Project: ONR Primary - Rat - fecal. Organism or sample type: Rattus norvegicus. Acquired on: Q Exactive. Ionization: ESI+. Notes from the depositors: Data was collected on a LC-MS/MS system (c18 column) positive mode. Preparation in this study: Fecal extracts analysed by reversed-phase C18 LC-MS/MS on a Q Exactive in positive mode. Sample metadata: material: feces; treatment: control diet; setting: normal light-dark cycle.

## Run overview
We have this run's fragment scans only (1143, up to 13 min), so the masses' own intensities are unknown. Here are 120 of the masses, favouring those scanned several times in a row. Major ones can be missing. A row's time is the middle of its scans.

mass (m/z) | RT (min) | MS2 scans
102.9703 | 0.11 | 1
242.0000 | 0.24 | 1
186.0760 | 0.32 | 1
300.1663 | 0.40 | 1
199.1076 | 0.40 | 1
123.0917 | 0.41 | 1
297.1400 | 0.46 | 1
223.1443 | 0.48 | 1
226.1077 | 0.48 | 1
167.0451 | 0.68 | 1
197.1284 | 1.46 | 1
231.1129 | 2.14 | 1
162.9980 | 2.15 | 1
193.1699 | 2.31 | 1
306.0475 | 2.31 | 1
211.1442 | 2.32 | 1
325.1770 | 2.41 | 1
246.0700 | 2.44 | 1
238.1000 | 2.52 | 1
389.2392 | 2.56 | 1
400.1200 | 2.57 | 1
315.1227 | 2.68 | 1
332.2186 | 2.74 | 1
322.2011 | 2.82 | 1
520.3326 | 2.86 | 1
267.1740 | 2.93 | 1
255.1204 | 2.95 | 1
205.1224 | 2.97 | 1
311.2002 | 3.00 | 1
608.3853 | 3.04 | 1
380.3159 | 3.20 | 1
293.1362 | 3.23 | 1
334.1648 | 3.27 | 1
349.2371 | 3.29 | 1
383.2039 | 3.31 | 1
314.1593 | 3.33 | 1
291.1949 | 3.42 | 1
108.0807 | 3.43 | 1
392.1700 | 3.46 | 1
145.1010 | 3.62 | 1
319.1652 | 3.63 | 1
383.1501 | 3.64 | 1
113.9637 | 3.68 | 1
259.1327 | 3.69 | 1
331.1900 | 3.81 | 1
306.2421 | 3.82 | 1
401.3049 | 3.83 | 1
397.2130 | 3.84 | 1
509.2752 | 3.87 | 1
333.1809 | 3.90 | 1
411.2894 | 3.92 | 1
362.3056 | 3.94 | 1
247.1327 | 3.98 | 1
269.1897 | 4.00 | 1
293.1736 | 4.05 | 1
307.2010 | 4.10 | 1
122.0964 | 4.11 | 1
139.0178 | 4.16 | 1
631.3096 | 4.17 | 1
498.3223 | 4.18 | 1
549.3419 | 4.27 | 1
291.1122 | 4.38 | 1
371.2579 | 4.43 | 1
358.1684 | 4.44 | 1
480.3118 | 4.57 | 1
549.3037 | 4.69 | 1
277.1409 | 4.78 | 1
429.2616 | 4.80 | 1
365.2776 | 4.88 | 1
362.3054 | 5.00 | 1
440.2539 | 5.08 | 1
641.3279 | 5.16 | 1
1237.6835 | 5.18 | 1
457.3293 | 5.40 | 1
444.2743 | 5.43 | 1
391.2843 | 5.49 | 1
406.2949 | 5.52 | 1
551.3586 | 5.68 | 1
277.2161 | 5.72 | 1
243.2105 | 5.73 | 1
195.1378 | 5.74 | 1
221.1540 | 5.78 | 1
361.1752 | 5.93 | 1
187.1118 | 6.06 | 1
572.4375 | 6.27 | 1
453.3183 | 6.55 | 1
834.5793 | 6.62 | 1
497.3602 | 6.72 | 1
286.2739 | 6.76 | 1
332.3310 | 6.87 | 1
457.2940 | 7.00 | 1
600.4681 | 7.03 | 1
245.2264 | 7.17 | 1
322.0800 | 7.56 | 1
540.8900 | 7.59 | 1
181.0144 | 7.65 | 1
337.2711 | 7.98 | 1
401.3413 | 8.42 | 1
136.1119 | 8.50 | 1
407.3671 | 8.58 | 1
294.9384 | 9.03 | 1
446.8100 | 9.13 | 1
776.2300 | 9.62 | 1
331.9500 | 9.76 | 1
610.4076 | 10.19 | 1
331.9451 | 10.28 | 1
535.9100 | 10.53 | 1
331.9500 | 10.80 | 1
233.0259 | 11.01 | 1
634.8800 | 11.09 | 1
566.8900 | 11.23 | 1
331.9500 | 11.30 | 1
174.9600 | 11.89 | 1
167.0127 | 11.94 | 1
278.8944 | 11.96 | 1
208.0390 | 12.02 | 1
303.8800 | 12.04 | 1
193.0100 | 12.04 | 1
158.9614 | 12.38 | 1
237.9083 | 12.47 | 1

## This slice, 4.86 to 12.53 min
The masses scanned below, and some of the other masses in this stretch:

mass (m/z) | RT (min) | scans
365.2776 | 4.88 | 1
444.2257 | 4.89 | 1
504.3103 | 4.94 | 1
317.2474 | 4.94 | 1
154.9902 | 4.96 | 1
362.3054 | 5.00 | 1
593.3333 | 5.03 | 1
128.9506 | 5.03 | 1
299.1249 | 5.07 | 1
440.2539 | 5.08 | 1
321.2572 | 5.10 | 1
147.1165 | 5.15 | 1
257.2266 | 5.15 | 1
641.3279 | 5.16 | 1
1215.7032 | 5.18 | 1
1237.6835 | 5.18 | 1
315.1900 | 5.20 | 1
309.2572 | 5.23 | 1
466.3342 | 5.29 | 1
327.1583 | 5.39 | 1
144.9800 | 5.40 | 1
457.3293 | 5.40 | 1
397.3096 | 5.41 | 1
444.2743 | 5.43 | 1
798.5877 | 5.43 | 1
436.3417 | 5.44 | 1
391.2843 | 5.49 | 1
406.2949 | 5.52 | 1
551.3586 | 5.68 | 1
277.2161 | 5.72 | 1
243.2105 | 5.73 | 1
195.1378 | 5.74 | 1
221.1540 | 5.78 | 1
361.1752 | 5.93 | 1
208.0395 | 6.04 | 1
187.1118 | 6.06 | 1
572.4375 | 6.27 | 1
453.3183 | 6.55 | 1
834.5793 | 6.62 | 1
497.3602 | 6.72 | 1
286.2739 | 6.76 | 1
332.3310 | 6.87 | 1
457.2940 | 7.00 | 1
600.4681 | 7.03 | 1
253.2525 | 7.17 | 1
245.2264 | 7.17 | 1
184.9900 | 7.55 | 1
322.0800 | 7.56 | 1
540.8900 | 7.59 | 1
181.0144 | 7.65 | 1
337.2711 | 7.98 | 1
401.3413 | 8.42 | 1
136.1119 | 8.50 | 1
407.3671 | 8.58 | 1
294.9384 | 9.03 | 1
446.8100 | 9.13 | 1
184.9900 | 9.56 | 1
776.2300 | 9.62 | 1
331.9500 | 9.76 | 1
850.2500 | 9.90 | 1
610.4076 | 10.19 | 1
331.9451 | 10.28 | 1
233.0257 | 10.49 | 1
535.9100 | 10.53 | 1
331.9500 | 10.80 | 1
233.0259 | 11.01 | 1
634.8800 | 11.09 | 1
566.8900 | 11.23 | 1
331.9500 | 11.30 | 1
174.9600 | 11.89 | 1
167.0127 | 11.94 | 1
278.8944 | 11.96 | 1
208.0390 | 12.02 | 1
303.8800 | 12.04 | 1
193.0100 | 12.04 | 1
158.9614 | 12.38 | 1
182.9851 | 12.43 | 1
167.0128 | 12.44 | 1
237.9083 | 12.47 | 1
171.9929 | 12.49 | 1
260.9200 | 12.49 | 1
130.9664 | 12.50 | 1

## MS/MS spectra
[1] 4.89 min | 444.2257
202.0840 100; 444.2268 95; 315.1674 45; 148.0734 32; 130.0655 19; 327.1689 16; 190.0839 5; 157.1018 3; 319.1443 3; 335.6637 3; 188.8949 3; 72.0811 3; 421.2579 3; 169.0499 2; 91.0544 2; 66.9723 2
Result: Ion formula probably C25H31N3NaO3+.
Fragment ions: 130.0655 = C9H8N+ | 148.0734 = C7H11NNaO+ | 190.0839 = C9H13NNaO2+ | 202.0840 = C10H13NNaO2+ | 315.1674 = C16H24N2NaO3+ | 327.1689 = C17H24N2NaO3+ | 444.2268 = precursor

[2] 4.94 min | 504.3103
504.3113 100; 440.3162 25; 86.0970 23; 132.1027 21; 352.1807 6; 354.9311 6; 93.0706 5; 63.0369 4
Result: C27H47NNaO4S+; most likely C27H47NO4S as [M+Na]+. No structure assigned. This ion alone may not settle the call.
Fragment ions: 86.0970 = C5H12N+ | 93.0706 = C7H9+ | 132.1027 = C6H14NO2+ | 504.3113 = precursor

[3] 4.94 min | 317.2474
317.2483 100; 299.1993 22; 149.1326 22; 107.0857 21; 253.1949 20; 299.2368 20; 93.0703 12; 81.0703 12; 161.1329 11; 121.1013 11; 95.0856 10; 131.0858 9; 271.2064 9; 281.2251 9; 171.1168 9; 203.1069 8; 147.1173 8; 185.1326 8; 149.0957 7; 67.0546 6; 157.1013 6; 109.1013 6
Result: Composition C21H33O2+; not identified further.
Fragment ions: 67.0546 = C5H7+ | 81.0703 = C6H9+ | 93.0703 = C7H9+ | 95.0856 = C7H11+ | 107.0857 = C8H11+ | 109.1013 = C8H13+ | 121.1013 = C9H13+ | 131.0858 = C10H11+ | 147.1173 = C11H15+ | 149.0957 = C10H13O+ | 149.1326 = C11H17+ | 157.1013 = C12H13+ | 161.1329 = C12H17+ | 171.1168 = C13H15+ | 185.1326 = C14H17+ | 203.1069 = C13H15O2+ | 253.1949 = C19H25+ | 271.2064 = C19H27O+ (C2H6O lost) | 299.2368 = C21H31O+ (H2O lost) | 317.2483 = precursor

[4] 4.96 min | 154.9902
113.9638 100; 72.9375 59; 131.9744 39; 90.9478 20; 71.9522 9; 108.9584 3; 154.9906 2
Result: Reads as inorganic or metal-containing ion.

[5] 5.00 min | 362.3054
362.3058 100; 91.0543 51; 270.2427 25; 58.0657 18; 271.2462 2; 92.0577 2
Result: [M]+ of C23H40NO2; probably C[N+](C)(CCCCCCCCCCCCCC(=O)O)Cc1ccccc1 or a near isomer. Class: Benzene and substituted derivatives.
Fragment ions: 58.0657 = C3H8N+ | 91.0543 = C7H7+ | 270.2427 = C16H32NO2+ (C7H8 lost) | 362.3058 = precursor

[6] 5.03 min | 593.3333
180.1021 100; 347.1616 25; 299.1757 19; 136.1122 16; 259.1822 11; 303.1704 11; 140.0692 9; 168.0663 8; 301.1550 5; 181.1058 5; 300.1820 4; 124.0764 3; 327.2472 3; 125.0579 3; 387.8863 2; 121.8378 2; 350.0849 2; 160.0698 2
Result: [M+H]+ of C33H44N4O6; best candidate, uncertain: Urobilinogen, CCC1=C(C)C(Cc2[nH]c(Cc3[nH]c(CC4NC(=O)C(C)=C4CC)c(C)c3CCC(=O)O)c(CCC(=O)O)c2C)NC1=O.
Ranked candidates for C33H44N4O6 [M+H]+: Urobilinogen, CCC1=C(C)C(Cc2[nH]c(Cc3[nH]c(CC4NC(=O)C(C)=C4CC)c(C)c3CCC(=O)O)c(CCC(=O)O)c2C)NC1=O 61% | CCC1=C(C)C(Cc2[nH]c(Cc3[nH]c(CC4NC(=O)C(CC)=C4C)c(C)c3CCC(=O)O)c(CCC(=O)O)c2C)NC1=O 8% | not listed 31%
Fragment ions: 136.1122 = C9H14N+ | 168.0663 = C8H10NO3+ | 180.1021 = C10H14NO2+ | 299.1757 = C18H23N2O2+ | 301.1550 = C17H21N2O3+ | 303.1704 = C17H23N2O3+ | 347.1616 = C18H23N2O5+

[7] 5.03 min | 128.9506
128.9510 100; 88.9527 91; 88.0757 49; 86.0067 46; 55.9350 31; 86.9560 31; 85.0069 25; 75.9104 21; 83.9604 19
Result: Reads as inorganic or metal-containing ion. This scan alone may not settle the call.

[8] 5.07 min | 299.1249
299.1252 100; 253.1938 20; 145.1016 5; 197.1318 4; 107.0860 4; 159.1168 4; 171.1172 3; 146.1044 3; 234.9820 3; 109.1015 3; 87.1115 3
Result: Composition C16H20NaO4+; not identified further. This ion alone may not settle the call.

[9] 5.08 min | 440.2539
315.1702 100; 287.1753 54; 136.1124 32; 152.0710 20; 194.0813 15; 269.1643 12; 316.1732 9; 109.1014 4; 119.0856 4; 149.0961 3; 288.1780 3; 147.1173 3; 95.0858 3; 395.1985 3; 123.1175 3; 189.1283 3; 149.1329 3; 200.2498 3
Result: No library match. Formula candidates: C25H34N3O4+, score 0.85; C21H40NNaO5P+, score 0.10. Top candidate: [M+H]+ of C25H33N3O4. Assuming C25H34N3O4+: peaks explained: 315.1702 C18H23N2O3+, 287.1753 C17H23N2O2+, 269.1643 C17H21N2O+, 194.0813 C10H12NO3+, 152.0710 C8H10NO2+, 136.1124 C9H14N+, 109.1014 C8H13+.

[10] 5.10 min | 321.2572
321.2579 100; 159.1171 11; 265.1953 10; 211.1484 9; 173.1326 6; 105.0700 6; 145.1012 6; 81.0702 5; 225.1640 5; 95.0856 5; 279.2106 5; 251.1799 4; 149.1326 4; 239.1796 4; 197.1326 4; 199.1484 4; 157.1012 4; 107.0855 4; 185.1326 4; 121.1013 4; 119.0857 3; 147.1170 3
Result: Ion formula probably C24H33+. This scan alone may not settle the call.
Ranked candidates for C24H36O2 [M+H-2H2O]+: CC12CCC(O)CC1=CC(O)C1C2CCC2(C)C(C3=CCCC3)CCC12 26% | CC#CC(C)(O)C1CCC2C3CC=C4CC(O)CCC4(C)C3CCC21C 5% | CC12CCC(C3=CCCC3)CC1=CC(O)C1C2CCC2(C)C(O)CCC12 5% | C=CCC1(O)CC2C3CC=C4CC(O)CCC4(C)C3CCC2(C)C1=CC 3% | not listed 61%
Fragment ions: 81.0702 = C6H9+ | 95.0856 = C7H11+ | 105.0700 = C8H9+ | 107.0855 = C8H11+ | 119.0857 = C9H11+ | 121.1013 = C9H13+ | 145.1012 = C11H13+ | 147.1170 = C11H15+ | 149.1326 = C11H17+ | 157.1012 = C12H13+ | 159.1171 = C12H15+ | 173.1326 = C13H17+ | 185.1326 = C14H17+ | 197.1326 = C15H17+ | 199.1484 = C15H19+ | 211.1484 = C16H19+ | 225.1640 = C17H21+ (C7H12 lost) | 239.1796 = C18H23+ (C6H10 lost) | 251.1799 = C19H23+ (C5H10 lost) | 265.1953 = C20H25+ (C4H8 lost) | 279.2106 = C21H27+ (C3H6 lost) | 321.2579 = precursor

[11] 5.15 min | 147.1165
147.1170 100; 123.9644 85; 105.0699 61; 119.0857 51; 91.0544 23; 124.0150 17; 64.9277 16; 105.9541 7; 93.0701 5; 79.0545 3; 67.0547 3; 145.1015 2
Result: Ion formula probably C11H15+.
Fragment ions: 91.0544 = C7H7+ (C4H8 lost) | 93.0701 = C7H9+ (C4H6 lost) | 105.0699 = C8H9+ (C3H6 lost) | 119.0857 = C9H11+ (C2H4 lost) | 147.1170 = precursor

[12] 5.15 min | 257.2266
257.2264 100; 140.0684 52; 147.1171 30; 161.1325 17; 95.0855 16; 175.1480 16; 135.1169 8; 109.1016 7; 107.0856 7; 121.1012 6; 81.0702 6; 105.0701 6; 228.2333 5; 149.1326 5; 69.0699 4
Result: Composition C19H29+; not identified further.
Fragment ions: 69.0699 = C5H9+ | 81.0702 = C6H9+ | 95.0855 = C7H11+ | 105.0701 = C8H9+ | 107.0856 = C8H11+ | 109.1016 = C8H13+ | 121.1012 = C9H13+ | 135.1169 = C10H15+ | 147.1171 = C11H15+ | 149.1326 = C11H17+ | 161.1325 = C12H17+ (C7H12 lost) | 175.1480 = C13H19+ (C6H10 lost) | 257.2264 = precursor

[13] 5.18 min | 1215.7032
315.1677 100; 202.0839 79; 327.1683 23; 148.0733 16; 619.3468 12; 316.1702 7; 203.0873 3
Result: Ion formula probably C66H96N8NaO12+.
Fragment ions: 148.0733 = C7H11NNaO+

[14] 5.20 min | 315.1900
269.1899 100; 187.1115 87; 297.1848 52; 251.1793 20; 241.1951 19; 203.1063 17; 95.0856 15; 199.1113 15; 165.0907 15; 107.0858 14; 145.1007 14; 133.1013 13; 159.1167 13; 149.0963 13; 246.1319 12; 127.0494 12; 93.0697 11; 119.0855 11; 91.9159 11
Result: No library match. No confident formula. Low-mass fragments fit 159.1167 C12H15+, 149.0963 C10H13O+, 133.1013 C10H13+, 119.0855 C9H11+, 107.0858 C8H11+, 95.0856 C7H11+, 93.0697 C7H9+.

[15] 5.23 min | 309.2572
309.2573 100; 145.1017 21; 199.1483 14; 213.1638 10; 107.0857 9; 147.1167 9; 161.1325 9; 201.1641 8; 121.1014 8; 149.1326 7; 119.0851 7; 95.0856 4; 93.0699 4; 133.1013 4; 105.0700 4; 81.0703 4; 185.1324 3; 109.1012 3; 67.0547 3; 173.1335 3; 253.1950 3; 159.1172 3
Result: Ion formula probably C23H33+. This scan alone may not settle the call.
Fragment ions: 67.0547 = C5H7+ | 81.0703 = C6H9+ | 93.0699 = C7H9+ | 95.0856 = C7H11+ | 105.0700 = C8H9+ | 107.0857 = C8H11+ | 109.1012 = C8H13+ | 119.0851 = C9H11+ | 121.1014 = C9H13+ | 133.1013 = C10H13+ | 145.1017 = C11H13+ | 147.1167 = C11H15+ | 149.1326 = C11H17+ | 159.1172 = C12H15+ | 161.1325 = C12H17+ | 173.1335 = C13H17+ | 185.1324 = C14H17+ | 199.1483 = C15H19+ | 201.1641 = C15H21+ | 213.1638 = C16H21+ (C7H12 lost) | 253.1950 = C19H25+ (C4H8 lost) | 309.2573 = precursor

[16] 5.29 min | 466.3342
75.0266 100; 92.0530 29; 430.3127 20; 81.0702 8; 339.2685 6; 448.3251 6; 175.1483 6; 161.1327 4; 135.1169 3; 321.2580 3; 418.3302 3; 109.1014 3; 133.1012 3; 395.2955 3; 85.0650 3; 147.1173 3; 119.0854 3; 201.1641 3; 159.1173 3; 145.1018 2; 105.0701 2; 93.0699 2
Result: [M+H]+ of C27H47NO3S; a weak lead is CSCCNC(=O)CCC(C)C1CCC2C3CCC4CC(O)CCC4(C)C3CC(O)C12C or something close to it. Class: Steroids and steroid derivatives.
Ranked candidates for C27H47NO3S [M+H]+: CSCCNC(=O)CCC(C)C1CCC2C3CCC4CC(O)CCC4(C)C3CC(O)C12C 25% | CSCCNC(=O)CCC(C)C1CCC2C3C(O)CC4CC(O)CCC4(C)C3CCC12C 19% | not listed 56%
Fragment ions: 75.0266 = C3H7S+ | 81.0702 = C6H9+ | 92.0530 = C3H10NS+ | 175.1483 = C13H19+ | 339.2685 = C24H35O+ | 430.3127 = C27H44NOS+ (2 H2O lost) | 448.3251 = C27H46NO2S+ (H2O lost)

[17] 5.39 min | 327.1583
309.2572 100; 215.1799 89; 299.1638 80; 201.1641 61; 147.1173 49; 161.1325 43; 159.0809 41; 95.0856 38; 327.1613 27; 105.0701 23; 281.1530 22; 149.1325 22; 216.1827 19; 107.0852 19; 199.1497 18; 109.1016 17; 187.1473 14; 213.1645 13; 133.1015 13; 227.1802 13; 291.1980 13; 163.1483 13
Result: Composition C20H23O4+; not identified further. This scan alone may not settle the call.
Ranked candidates for C20H22O4 [M+H]+: triptonolide, CC(C)c1ccc2c(c1O)C(=O)CC1C3=C(CCC21C)C(=O)OC3 19% | CC(C)C1=CC2=CC3OC(=O)C4(C)CCC=C(C2=C(O)C1=O)C34C 9% | CC(C)c1cc2c(cc1O)C1(C)CCCC3(C)C(=O)OC(=C31)C2=O 7% | Triptoquinonide, CC(C)C1=CC(=O)C2=C(CCC3C4=C(CCC23C)C(=O)OC4)C1=O 4% | not listed 61%
Fragment ions: 95.0856 = C7H11+ | 105.0701 = C8H9+ | 107.0852 = C8H11+ | 109.1016 = C8H13+ | 133.1015 = C10H13+ | 147.1173 = C11H15+ | 149.1325 = C11H17+ | 159.0809 = C11H11O+ | 161.1325 = C12H17+ | 163.1483 = C12H19+ | 213.1645 = C16H21+ | 227.1802 = C17H23+ (C3O4 lost) | 281.1530 = C19H21O2+ (CH2O2 lost) | 299.1638 = C19H23O3+ (CO lost) | 327.1613 = precursor

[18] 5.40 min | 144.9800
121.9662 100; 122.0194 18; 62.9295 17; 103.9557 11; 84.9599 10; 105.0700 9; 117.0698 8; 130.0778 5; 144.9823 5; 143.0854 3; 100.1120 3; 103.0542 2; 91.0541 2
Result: Reads as inorganic or metal-containing ion.

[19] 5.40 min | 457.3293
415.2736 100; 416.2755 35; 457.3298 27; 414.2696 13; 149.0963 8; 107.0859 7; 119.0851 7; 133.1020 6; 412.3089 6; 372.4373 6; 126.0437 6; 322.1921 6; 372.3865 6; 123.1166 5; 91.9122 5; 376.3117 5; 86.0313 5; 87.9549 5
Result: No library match. No confident formula. Low-mass fragments fit 149.0963 C10H13O+, 133.1020 C10H13+, 123.1166 C9H15+, 119.0851 C9H11+, 107.0859 C8H11+.

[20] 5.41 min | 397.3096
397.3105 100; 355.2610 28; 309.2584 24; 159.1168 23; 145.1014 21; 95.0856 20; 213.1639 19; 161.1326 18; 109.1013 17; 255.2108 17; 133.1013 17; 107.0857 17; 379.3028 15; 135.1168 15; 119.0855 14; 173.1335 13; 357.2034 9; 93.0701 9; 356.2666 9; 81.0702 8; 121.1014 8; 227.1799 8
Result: Composition C27H41O2+; not identified further.
Fragment ions: 81.0702 = C6H9+ | 93.0701 = C7H9+ | 95.0856 = C7H11+ | 107.0857 = C8H11+ | 109.1013 = C8H13+ | 119.0855 = C9H11+ | 121.1014 = C9H13+ | 133.1013 = C10H13+ | 135.1168 = C10H15+ | 145.1014 = C11H13+ | 159.1168 = C12H15+ | 161.1326 = C12H17+ | 173.1335 = C13H17+ | 213.1639 = C16H21+ | 227.1799 = C17H23+ | 255.2108 = C19H27+ | 309.2584 = C23H33+ (C4H8O2 lost) | 397.3105 = precursor

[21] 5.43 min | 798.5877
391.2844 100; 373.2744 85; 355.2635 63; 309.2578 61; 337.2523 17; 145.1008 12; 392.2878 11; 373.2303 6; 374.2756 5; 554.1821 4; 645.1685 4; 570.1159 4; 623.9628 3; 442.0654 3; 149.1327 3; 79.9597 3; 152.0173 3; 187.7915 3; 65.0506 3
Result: [2M+NH4]+ of C24H38O4; probably 12-Ketolithocholic acid, CC(CCC(=O)O)C1CCC2C3CCC4CC(O)CCC4(C)C3CC(=O)C12C or a near isomer. This ion alone may not settle the call.
Fragment ions: 145.1008 = C11H13+ | 309.2578 = C23H33+ | 337.2523 = C24H33O+ | 355.2635 = C24H35O2+ | 373.2744 = C24H37O3+ | 391.2844 = C24H39O4+

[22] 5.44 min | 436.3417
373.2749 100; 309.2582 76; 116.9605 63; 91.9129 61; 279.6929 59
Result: C26H46NO4+; most likely C26H42O4 as [M+NH4]+. No structure assigned.

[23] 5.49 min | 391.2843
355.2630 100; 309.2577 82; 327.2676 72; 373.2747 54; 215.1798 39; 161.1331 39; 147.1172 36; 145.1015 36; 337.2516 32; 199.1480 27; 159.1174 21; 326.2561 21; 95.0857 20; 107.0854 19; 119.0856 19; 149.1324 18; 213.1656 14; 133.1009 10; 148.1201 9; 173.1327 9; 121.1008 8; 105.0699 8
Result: Elutes with scan 21, and the two masses fit one molecule, C24H38O4, as [2M+NH4]+ there and [M+H]+ here. Putatively 12-Ketolithocholic acid (C24H38O4, [M+H]+): CC(CCC(=O)O)C1CCC2C3CCC4CC(O)CCC4(C)C3CC(=O)C12C.
Fragment ions: 95.0857 = C7H11+ | 105.0699 = C8H9+ | 107.0854 = C8H11+ | 119.0856 = C9H11+ | 121.1008 = C9H13+ | 133.1009 = C10H13+ | 145.1015 = C11H13+ | 147.1172 = C11H15+ | 149.1324 = C11H17+ | 159.1174 = C12H15+ | 161.1331 = C12H17+ | 173.1327 = C13H17+ | 199.1480 = C15H19+ | 215.1798 = C16H23+ | 309.2577 = C23H33+ | 327.2676 = C23H35O+ (CH2O2 + H2O lost) | 355.2630 = C24H35O2+ (2 H2O lost) | 373.2747 = C24H37O3+ (H2O lost)

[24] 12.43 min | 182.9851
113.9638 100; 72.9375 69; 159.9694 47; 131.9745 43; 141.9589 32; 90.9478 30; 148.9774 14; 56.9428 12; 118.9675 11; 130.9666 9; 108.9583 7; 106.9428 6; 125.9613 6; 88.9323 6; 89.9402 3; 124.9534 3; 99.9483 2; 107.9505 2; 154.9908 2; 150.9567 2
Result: Reads as inorganic or metal-containing ion.

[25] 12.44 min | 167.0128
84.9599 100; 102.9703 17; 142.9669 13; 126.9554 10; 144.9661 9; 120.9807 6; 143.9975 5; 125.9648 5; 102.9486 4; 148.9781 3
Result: Reads as inorganic or metal-containing ion.

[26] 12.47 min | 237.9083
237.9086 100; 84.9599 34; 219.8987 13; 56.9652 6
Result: Reads as inorganic or metal-containing ion.

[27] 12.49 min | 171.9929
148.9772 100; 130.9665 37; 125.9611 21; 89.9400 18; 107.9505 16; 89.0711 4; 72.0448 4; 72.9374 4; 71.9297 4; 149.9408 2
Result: Reads as inorganic or metal-containing ion.

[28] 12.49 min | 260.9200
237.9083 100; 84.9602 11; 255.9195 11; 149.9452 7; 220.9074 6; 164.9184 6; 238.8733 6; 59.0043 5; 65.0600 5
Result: Reads as inorganic or metal-containing ion.

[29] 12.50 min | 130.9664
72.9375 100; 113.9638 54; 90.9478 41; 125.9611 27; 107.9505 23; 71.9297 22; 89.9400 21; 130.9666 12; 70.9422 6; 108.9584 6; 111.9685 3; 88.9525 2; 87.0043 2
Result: Reads as inorganic or metal-containing ion.

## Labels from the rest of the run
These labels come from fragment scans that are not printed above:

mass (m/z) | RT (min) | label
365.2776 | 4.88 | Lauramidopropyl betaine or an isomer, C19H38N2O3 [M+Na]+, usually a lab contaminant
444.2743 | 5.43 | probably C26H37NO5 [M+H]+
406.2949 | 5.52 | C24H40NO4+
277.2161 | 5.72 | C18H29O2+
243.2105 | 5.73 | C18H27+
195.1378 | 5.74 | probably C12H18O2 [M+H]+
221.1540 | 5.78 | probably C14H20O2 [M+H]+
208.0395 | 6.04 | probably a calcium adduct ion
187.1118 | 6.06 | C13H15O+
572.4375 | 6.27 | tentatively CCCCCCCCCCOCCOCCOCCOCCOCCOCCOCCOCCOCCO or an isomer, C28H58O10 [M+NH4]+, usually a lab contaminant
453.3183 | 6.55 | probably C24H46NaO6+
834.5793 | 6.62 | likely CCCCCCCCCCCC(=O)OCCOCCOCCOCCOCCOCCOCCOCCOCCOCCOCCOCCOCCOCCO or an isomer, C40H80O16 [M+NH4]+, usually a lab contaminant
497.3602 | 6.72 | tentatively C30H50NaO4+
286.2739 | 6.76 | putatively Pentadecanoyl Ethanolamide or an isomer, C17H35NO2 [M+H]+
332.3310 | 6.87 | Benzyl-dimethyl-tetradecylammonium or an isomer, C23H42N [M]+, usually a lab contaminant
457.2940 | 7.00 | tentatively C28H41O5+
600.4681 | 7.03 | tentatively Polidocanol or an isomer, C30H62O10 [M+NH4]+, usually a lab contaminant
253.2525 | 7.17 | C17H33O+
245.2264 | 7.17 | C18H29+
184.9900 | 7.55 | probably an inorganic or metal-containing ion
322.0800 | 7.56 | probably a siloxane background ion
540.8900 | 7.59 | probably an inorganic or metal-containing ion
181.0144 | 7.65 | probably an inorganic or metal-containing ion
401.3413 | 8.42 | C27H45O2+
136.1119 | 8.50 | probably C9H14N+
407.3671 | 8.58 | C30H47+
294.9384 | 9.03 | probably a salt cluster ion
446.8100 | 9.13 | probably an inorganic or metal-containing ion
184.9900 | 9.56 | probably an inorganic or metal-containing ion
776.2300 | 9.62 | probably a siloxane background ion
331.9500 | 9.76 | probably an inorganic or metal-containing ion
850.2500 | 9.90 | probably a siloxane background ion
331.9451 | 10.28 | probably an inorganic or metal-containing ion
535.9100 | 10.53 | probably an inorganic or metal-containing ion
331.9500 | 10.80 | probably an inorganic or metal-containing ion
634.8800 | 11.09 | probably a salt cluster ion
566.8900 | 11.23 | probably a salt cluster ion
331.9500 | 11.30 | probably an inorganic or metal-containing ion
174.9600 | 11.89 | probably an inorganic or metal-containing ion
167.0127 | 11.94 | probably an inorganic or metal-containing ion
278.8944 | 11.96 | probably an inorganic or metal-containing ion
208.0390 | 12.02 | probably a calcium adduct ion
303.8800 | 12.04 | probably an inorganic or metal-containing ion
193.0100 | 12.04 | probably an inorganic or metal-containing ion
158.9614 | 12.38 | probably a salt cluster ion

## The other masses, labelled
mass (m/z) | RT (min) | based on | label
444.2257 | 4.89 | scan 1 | tentatively C25H31N3NaO3+
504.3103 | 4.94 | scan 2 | probably C27H47NO4S [M+Na]+
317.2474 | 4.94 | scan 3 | C21H33O2+
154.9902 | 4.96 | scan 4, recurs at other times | probably an inorganic or metal-containing ion (perhaps background, or a peak's tail)
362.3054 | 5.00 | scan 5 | likely C[N+](C)(CCCCCCCCCCCCCC(=O)O)Cc1ccccc1 or an isomer, C23H40NO2 [M]+
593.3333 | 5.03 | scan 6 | tentatively Urobilinogen, C33H44N4O6 [M+H]+
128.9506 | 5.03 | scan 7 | probably an inorganic or metal-containing ion
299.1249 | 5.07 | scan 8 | probably C16H20NaO4+
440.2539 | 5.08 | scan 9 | unlabelled
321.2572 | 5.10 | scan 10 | tentatively C24H33+
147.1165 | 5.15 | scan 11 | tentatively C11H15+
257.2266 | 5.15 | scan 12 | C19H29+
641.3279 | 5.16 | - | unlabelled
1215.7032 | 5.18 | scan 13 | tentatively C66H96N8NaO12+
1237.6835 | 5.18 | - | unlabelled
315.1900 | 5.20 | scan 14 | unlabelled
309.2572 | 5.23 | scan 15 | tentatively C23H33+
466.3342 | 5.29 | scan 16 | tentatively CSCCNC(=O)CCC(C)C1CCC2C3CCC4CC(O)CCC4(C)C3CC(O)C12C or an isomer, C27H47NO3S [M+H]+
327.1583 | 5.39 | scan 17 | probably C20H23O4+
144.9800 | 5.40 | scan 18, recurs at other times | probably an inorganic or metal-containing ion (perhaps background, or a peak's tail)
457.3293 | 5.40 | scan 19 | unlabelled
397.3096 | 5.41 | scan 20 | C27H41O2+
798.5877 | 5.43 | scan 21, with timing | probably [2M+NH4]+ of the molecule that gives 391.2843 (putatively 12-Ketolithocholic acid)
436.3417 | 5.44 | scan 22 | probably C26H42O4 [M+NH4]+
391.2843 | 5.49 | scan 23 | putatively 12-Ketolithocholic acid, C24H38O4 [M+H]+
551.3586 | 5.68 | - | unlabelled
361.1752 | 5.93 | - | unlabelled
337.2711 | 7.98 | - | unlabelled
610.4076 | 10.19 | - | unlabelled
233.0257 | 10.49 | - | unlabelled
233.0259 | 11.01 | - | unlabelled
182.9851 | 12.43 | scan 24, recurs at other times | probably an inorganic or metal-containing ion (perhaps background, or a peak's tail)
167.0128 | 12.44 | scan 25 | probably an inorganic or metal-containing ion
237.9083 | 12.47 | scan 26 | probably an inorganic or metal-containing ion
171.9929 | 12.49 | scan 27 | probably an inorganic or metal-containing ion
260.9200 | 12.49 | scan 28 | probably an inorganic or metal-containing ion
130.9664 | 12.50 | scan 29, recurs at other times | probably an inorganic or metal-containing ion (perhaps background, or a peak's tail)

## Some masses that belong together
- At 5.49 min, 2 masses probably come from one molecule, putatively 12-Ketolithocholic acid (C24H38O4): 391.2843 [M+H]+ and 798.5877 [2M+NH4]+.